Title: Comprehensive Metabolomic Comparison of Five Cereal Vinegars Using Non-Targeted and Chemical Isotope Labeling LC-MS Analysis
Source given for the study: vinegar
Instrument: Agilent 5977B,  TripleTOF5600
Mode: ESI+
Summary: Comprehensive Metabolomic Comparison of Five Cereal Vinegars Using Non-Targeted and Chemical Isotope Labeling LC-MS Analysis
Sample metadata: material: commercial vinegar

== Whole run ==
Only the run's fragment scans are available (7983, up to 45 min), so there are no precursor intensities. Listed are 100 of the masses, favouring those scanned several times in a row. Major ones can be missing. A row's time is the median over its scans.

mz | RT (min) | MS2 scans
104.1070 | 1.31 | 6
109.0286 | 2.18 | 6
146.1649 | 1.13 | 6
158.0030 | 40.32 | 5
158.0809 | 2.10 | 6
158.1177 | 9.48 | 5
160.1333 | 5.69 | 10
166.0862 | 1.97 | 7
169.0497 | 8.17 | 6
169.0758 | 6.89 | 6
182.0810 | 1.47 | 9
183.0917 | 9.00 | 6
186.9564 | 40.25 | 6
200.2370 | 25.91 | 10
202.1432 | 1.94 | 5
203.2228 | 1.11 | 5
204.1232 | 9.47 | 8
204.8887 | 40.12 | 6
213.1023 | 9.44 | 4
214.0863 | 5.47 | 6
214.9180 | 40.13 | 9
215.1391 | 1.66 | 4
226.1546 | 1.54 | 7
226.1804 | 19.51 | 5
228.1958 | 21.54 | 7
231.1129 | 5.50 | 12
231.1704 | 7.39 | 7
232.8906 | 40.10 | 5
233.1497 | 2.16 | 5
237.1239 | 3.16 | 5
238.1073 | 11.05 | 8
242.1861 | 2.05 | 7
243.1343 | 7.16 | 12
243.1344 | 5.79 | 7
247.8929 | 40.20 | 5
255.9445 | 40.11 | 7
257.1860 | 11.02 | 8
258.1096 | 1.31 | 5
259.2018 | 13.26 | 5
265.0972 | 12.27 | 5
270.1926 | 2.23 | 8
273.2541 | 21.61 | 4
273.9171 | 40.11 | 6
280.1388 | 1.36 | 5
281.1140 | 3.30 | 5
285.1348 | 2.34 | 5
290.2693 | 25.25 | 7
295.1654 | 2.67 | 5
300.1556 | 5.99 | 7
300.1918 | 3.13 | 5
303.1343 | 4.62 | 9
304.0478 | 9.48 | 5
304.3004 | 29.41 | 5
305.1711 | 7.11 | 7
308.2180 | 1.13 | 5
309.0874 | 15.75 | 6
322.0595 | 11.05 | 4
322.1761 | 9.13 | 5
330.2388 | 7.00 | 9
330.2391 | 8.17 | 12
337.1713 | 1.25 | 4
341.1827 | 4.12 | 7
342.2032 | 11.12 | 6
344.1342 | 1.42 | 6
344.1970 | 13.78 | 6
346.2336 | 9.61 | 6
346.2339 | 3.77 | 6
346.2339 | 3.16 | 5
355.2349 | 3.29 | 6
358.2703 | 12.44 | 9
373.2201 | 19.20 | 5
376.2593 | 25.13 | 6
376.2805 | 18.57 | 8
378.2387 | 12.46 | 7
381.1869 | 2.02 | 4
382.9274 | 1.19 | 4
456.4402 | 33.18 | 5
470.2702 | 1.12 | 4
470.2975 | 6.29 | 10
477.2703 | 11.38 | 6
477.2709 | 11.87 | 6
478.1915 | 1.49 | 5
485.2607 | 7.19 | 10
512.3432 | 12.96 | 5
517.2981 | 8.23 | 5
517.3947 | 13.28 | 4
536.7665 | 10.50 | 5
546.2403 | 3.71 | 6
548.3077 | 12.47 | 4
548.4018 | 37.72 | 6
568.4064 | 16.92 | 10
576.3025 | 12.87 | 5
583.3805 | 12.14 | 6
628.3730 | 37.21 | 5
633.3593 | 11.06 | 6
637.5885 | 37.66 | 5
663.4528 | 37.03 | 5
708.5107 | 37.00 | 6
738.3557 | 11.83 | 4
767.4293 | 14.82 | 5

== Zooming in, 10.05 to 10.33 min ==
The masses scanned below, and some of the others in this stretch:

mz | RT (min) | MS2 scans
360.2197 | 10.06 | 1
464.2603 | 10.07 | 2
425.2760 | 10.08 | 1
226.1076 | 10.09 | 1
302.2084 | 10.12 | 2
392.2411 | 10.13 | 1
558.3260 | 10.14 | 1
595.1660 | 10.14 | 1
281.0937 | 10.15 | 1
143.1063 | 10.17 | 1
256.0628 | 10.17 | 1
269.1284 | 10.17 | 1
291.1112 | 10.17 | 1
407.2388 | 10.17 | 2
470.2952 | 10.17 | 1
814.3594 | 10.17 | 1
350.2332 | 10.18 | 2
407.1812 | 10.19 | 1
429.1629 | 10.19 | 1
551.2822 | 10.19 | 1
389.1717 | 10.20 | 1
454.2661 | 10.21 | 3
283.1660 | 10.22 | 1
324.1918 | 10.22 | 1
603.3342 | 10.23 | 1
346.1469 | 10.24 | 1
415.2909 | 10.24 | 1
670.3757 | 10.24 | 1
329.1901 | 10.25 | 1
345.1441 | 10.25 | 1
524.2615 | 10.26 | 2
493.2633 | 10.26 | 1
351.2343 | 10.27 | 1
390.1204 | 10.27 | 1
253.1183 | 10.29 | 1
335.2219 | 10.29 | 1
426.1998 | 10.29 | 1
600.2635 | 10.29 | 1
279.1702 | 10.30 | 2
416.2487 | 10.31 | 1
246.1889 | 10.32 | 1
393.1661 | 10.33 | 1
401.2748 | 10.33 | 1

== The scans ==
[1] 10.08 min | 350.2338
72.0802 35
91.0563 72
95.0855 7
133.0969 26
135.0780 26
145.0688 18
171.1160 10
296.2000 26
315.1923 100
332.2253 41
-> Mass differences fit H2O to 332.2253. Fragments with one fitting formula: 133.0969 C5H13N2O2+, 95.0855 C7H11+, 72.0802 C4H10N+. No formula scored well. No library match.

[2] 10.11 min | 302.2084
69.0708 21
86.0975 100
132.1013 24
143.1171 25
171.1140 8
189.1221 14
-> Ion C14H28N3O4+, likely [M+H]+ of C14H27N3O4; structure open. Confidence 0.98.
Fragment ions: 171.1140 = C8H15N2O2+; 143.1171 = C7H15N2O+; 132.1013 = C6H14NO2+; 86.0975 = C5H12N+; 69.0708 = C5H9+

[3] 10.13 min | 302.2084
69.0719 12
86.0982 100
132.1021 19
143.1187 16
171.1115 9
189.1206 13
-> Best ion formula, uncertain: C14H28N3O4+. This scan alone may not settle the call. Much of the strong signal is not assigned to this ion.

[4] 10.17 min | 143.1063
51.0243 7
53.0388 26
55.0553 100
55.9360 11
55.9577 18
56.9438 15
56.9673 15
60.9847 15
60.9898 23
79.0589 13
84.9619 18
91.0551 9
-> Ion C8H15O2+, likely [M+H]+ of C8H14O2; structure open. Confidence 0.90.
Fragment ions: 91.0551 = C7H7+; 55.0553 = C4H7+ (loss of C4H8O2); 53.0388 = C4H5+ (loss of C4H10O2)

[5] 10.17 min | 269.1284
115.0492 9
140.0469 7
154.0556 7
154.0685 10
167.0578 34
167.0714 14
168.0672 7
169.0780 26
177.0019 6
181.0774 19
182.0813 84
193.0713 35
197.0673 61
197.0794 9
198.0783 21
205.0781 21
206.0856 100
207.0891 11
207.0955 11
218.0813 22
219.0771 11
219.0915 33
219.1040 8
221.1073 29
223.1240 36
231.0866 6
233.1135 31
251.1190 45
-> Mass differences fit H2O to 251.1190, CH2O2 to 223.1240. No formula scored well. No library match.

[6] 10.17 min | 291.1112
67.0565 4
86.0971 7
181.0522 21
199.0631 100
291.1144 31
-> Best ion formula, uncertain: C16H16N2NaO2+. Another ion of the same compound would help confirm this. Confidence 0.69.
Fragment ions: 291.1144 = C16H16N2NaO2+ (precursor); 199.0631 = C12H9NO2+•; 181.0522 = C12H7NO+•

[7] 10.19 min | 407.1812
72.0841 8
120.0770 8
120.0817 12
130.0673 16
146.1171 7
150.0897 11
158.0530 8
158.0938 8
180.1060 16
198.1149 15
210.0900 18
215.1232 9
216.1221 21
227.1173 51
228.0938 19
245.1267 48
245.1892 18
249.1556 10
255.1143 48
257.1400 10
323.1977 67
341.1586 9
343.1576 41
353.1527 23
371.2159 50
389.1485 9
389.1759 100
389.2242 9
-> Mass differences fit C6H12O6 to 227.1173. Fragments with one fitting formula: 120.0817 C8H10N+. No formula scored well. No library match.

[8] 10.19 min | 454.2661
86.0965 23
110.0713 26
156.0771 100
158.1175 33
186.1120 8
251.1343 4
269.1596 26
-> Fragments with one fitting formula: 86.0965 C5H12N+. Possible markers: 86.0965 (leucine or isoleucine immonium). No formula scored well. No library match.

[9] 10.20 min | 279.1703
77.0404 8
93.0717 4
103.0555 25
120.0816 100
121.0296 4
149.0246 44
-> Ion C15H23N2O3+, likely [M+H]+ of C15H22N2O3; structure open. Confidence 0.98. Class: Carboxylic acids and derivatives.
Fragment ions: 149.0246 = C8H5O3+; 121.0296 = C7H5O2+; 120.0816 = C8H10N+; 103.0555 = C8H7+
Structure candidates for C15H22N2O3 [M+H]+, most likely first: H-Leu-Phe-OH, CC(C)CC(N)C(=O)NC(Cc1ccccc1)C(=O)O, p=5%; H-Phe-Leu-OH, CC(C)CC(NC(=O)C(N)Cc1ccccc1)C(=O)O, p=5%; not listed, p=90%

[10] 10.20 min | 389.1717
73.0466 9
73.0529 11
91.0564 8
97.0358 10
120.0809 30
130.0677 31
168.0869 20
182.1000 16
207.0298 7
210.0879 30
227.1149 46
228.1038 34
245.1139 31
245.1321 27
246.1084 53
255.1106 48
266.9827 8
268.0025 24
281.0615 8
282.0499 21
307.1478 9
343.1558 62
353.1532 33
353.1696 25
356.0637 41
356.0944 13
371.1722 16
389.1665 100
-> Mass differences fit 2 H2O to 353.1532. Fragments with one fitting formula: 120.0809 C8H10N+. Possible markers: 120.0809 (phenylalanine immonium). No formula scored well. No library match.

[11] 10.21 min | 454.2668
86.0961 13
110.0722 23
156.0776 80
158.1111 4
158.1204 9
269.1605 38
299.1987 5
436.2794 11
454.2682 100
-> Ion C21H36N5O6+, likely [M+H]+ of C21H35N5O6; structure open. Confidence 0.93.
Fragment ions: 454.2682 = C21H36N5O6+ (precursor); 299.1987 = C15H27N2O4+; 269.1605 = C12H21N4O3+; 156.0776 = C6H10N3O2+; 110.0722 = C5H8N3+; 86.0961 = C5H12N+

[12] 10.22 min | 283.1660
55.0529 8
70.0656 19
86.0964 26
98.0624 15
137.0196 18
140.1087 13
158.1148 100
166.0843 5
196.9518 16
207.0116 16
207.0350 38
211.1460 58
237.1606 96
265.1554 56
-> Mass differences fit H2O to 265.1554, CH2O2 to 237.1606. Fragments with one fitting formula: 86.0964 C5H12N+, 70.0656 C4H8N+. Possible markers: 86.0964 (leucine or isoleucine immonium), 70.0656 (proline immonium). No formula scored well. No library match.

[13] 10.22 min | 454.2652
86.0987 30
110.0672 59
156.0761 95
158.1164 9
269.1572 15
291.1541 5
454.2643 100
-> Ion C21H36N5O6+, likely [M+H]+ of C21H35N5O6; structure open. Confidence 0.94.
Fragment ions: 454.2643 = C21H36N5O6+ (precursor); 156.0761 = C6H10N3O2+

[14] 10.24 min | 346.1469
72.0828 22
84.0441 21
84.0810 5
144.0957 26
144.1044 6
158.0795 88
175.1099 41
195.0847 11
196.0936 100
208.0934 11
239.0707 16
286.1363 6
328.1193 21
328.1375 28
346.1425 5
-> Composition C18H21N2O5+; not identified further. The selected precursor is its M+1 isotope peak.

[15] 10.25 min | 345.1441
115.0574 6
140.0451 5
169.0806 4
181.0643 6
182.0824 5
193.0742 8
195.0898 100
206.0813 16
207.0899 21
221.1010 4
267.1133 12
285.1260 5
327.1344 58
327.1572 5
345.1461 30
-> Ion C18H21N2O5+, likely [M+H]+ of C18H20N2O5; structure open. Confidence 0.93. Class: Harmala alkaloids.
Fragment ions: 345.1461 = C18H21N2O5+ (precursor); 327.1344 = C18H19N2O4+ (loss of H2O); 285.1260 = C16H17N2O3+ (loss of C2H4O2); 267.1133 = C16H15N2O2+ (loss of C2H6O3); 207.0899 = C11H13NO3+•; 206.0813 = C11H12NO3+; 195.0898 = C10H13NO3+•; 182.0824 = C9H12NO3+; 181.0643 = C13H9O+
Structure candidates for C18H20N2O5 [M+H]+, most likely first: CC(=O)OCC(O)C(O)CC(O)c1nccc2c1[nH]c1ccccc12 (in silico), p=10%; CC(=O)OC(CC(O)C(O)CO)c1nccc2c1[nH]c1ccccc12 (in silico), p=3%; not listed, p=87%

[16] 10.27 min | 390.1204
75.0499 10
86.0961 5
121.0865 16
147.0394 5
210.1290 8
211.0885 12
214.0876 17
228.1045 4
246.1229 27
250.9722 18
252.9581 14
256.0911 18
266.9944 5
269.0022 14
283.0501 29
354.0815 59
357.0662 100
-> Mass differences fit C6H8O6 to 214.0876. Fragments with one fitting formula: 121.0865 C5H13O3+, 86.0961 C5H12N+. No formula scored well. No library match.

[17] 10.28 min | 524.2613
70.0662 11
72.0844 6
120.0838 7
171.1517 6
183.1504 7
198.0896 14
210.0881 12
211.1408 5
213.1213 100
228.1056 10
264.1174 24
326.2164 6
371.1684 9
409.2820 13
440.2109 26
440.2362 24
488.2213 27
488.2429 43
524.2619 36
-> Mass differences fit 2 H2O to 488.2429. Fragments with one fitting formula: 70.0662 C4H8N+. No formula scored well. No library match.

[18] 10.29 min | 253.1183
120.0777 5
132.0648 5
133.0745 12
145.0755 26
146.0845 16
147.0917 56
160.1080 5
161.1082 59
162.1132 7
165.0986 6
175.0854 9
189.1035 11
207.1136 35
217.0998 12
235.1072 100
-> Ion C12H17N2O4+, likely [M+H]+ of C12H16N2O4; structure open. Confidence 0.97. Class: Diazines.
Fragment ions: 235.1072 = C12H15N2O3+ (loss of H2O); 207.1136 = C11H15N2O2+ (loss of CH2O2); 189.1035 = C11H13N2O+ (loss of CH2O2 + H2O); 161.1082 = C10H13N2+ (loss of C2H4O4); 147.0917 = C9H11N2+; 146.0845 = C9H10N2+•; 145.0755 = C9H9N2+; 132.0648 = C5H10NO3+
Structure candidates for C12H16N2O4 [M+H]+, most likely first: 3-ethyl-2,5-pyrazinedipropanoic acid, CCc1nc(CCC(=O)O)cnc1CCC(=O)O, p=43%; Cc1nc(CCC(=O)O)c(C)nc1CCC(=O)O, p=11%; O=C(O)CCCc1cnc(CCCC(=O)O)cn1 (in silico), p=3%; not listed, p=43%

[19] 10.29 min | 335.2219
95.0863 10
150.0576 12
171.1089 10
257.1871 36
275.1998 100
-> Composition C20H31O4+; not identified further. Confidence 0.98.
Fragment ions: 275.1998 = C18H27O2+ (loss of C2H4O2); 95.0863 = C7H11+
Structure candidates for C20H30O4 [M+H]+, most likely first: CC(=O)OC1CCC2C3CCC4OC(=O)CCC4(C)C3CCC12C, p=26%; COC(=O)C1(C)CCCC2(C)C3CCC4(O)CC3(CCC12)CC4=O, p=3%; not listed, p=71%

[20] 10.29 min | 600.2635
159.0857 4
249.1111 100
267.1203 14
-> Likely Lyoniresinol 9'-glucoside, COc1cc(C2c3c(cc(OC)c(O)c3OC)CC(CO)C2COC2OC(CO)C(O)C(O)C2O)cc(OC)c1O or a close isomer (C28H38O13, [M+NH4]+). Confidence 0.79. Class: Lignan glycosides.
Fragment ions: 249.1111 = C14H17O4+
Structure candidates for C28H38O13 [M+NH4]+, most likely first: Lyoniresinol 9'-glucoside, COc1cc(C2c3c(cc(OC)c(O)c3OC)CC(CO)C2COC2OC(CO)C(O)C(O)C2O)cc(OC)c1O, p=11%; not listed, p=89%

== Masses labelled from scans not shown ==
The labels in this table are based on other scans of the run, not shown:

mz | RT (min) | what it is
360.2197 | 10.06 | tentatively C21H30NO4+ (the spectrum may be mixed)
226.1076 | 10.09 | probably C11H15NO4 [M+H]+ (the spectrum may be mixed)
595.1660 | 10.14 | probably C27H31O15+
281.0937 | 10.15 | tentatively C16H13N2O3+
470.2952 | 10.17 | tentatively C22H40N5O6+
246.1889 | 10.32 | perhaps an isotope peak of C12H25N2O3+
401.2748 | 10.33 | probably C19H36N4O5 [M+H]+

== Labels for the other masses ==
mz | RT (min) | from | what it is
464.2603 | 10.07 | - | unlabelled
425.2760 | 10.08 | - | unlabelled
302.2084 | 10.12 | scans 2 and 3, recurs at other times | probably C14H27N3O4 [M+H]+ (perhaps background, or a peak's tail)
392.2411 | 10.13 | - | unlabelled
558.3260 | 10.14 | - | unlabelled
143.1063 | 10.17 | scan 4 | probably C8H14O2 [M+H]+
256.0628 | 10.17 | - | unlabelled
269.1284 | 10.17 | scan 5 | unlabelled
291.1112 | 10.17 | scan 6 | tentatively C16H16N2NaO2+
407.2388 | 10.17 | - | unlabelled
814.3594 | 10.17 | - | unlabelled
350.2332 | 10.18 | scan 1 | unlabelled
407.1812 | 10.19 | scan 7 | unlabelled
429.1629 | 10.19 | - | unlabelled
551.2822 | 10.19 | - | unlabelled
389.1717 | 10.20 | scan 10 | unlabelled
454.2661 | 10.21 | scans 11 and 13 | probably C21H35N5O6 [M+H]+
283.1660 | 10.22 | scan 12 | unlabelled
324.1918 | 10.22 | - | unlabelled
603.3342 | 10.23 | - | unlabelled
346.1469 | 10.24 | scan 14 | perhaps an isotope peak of C18H21N2O5+
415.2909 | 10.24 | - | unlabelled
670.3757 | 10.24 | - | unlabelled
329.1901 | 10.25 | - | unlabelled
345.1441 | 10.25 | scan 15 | probably C18H20N2O5 [M+H]+
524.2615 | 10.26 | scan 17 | unlabelled
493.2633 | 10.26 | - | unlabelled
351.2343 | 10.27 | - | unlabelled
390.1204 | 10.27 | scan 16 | unlabelled
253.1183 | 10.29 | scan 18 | probably C12H16N2O4 [M+H]+
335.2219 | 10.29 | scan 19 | C20H31O4+
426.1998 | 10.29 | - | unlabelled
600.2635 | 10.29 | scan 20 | likely Lyoniresinol 9'-glucoside or an isomer, C28H38O13 [M+NH4]+
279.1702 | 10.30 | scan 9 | probably C15H22N2O3 [M+H]+
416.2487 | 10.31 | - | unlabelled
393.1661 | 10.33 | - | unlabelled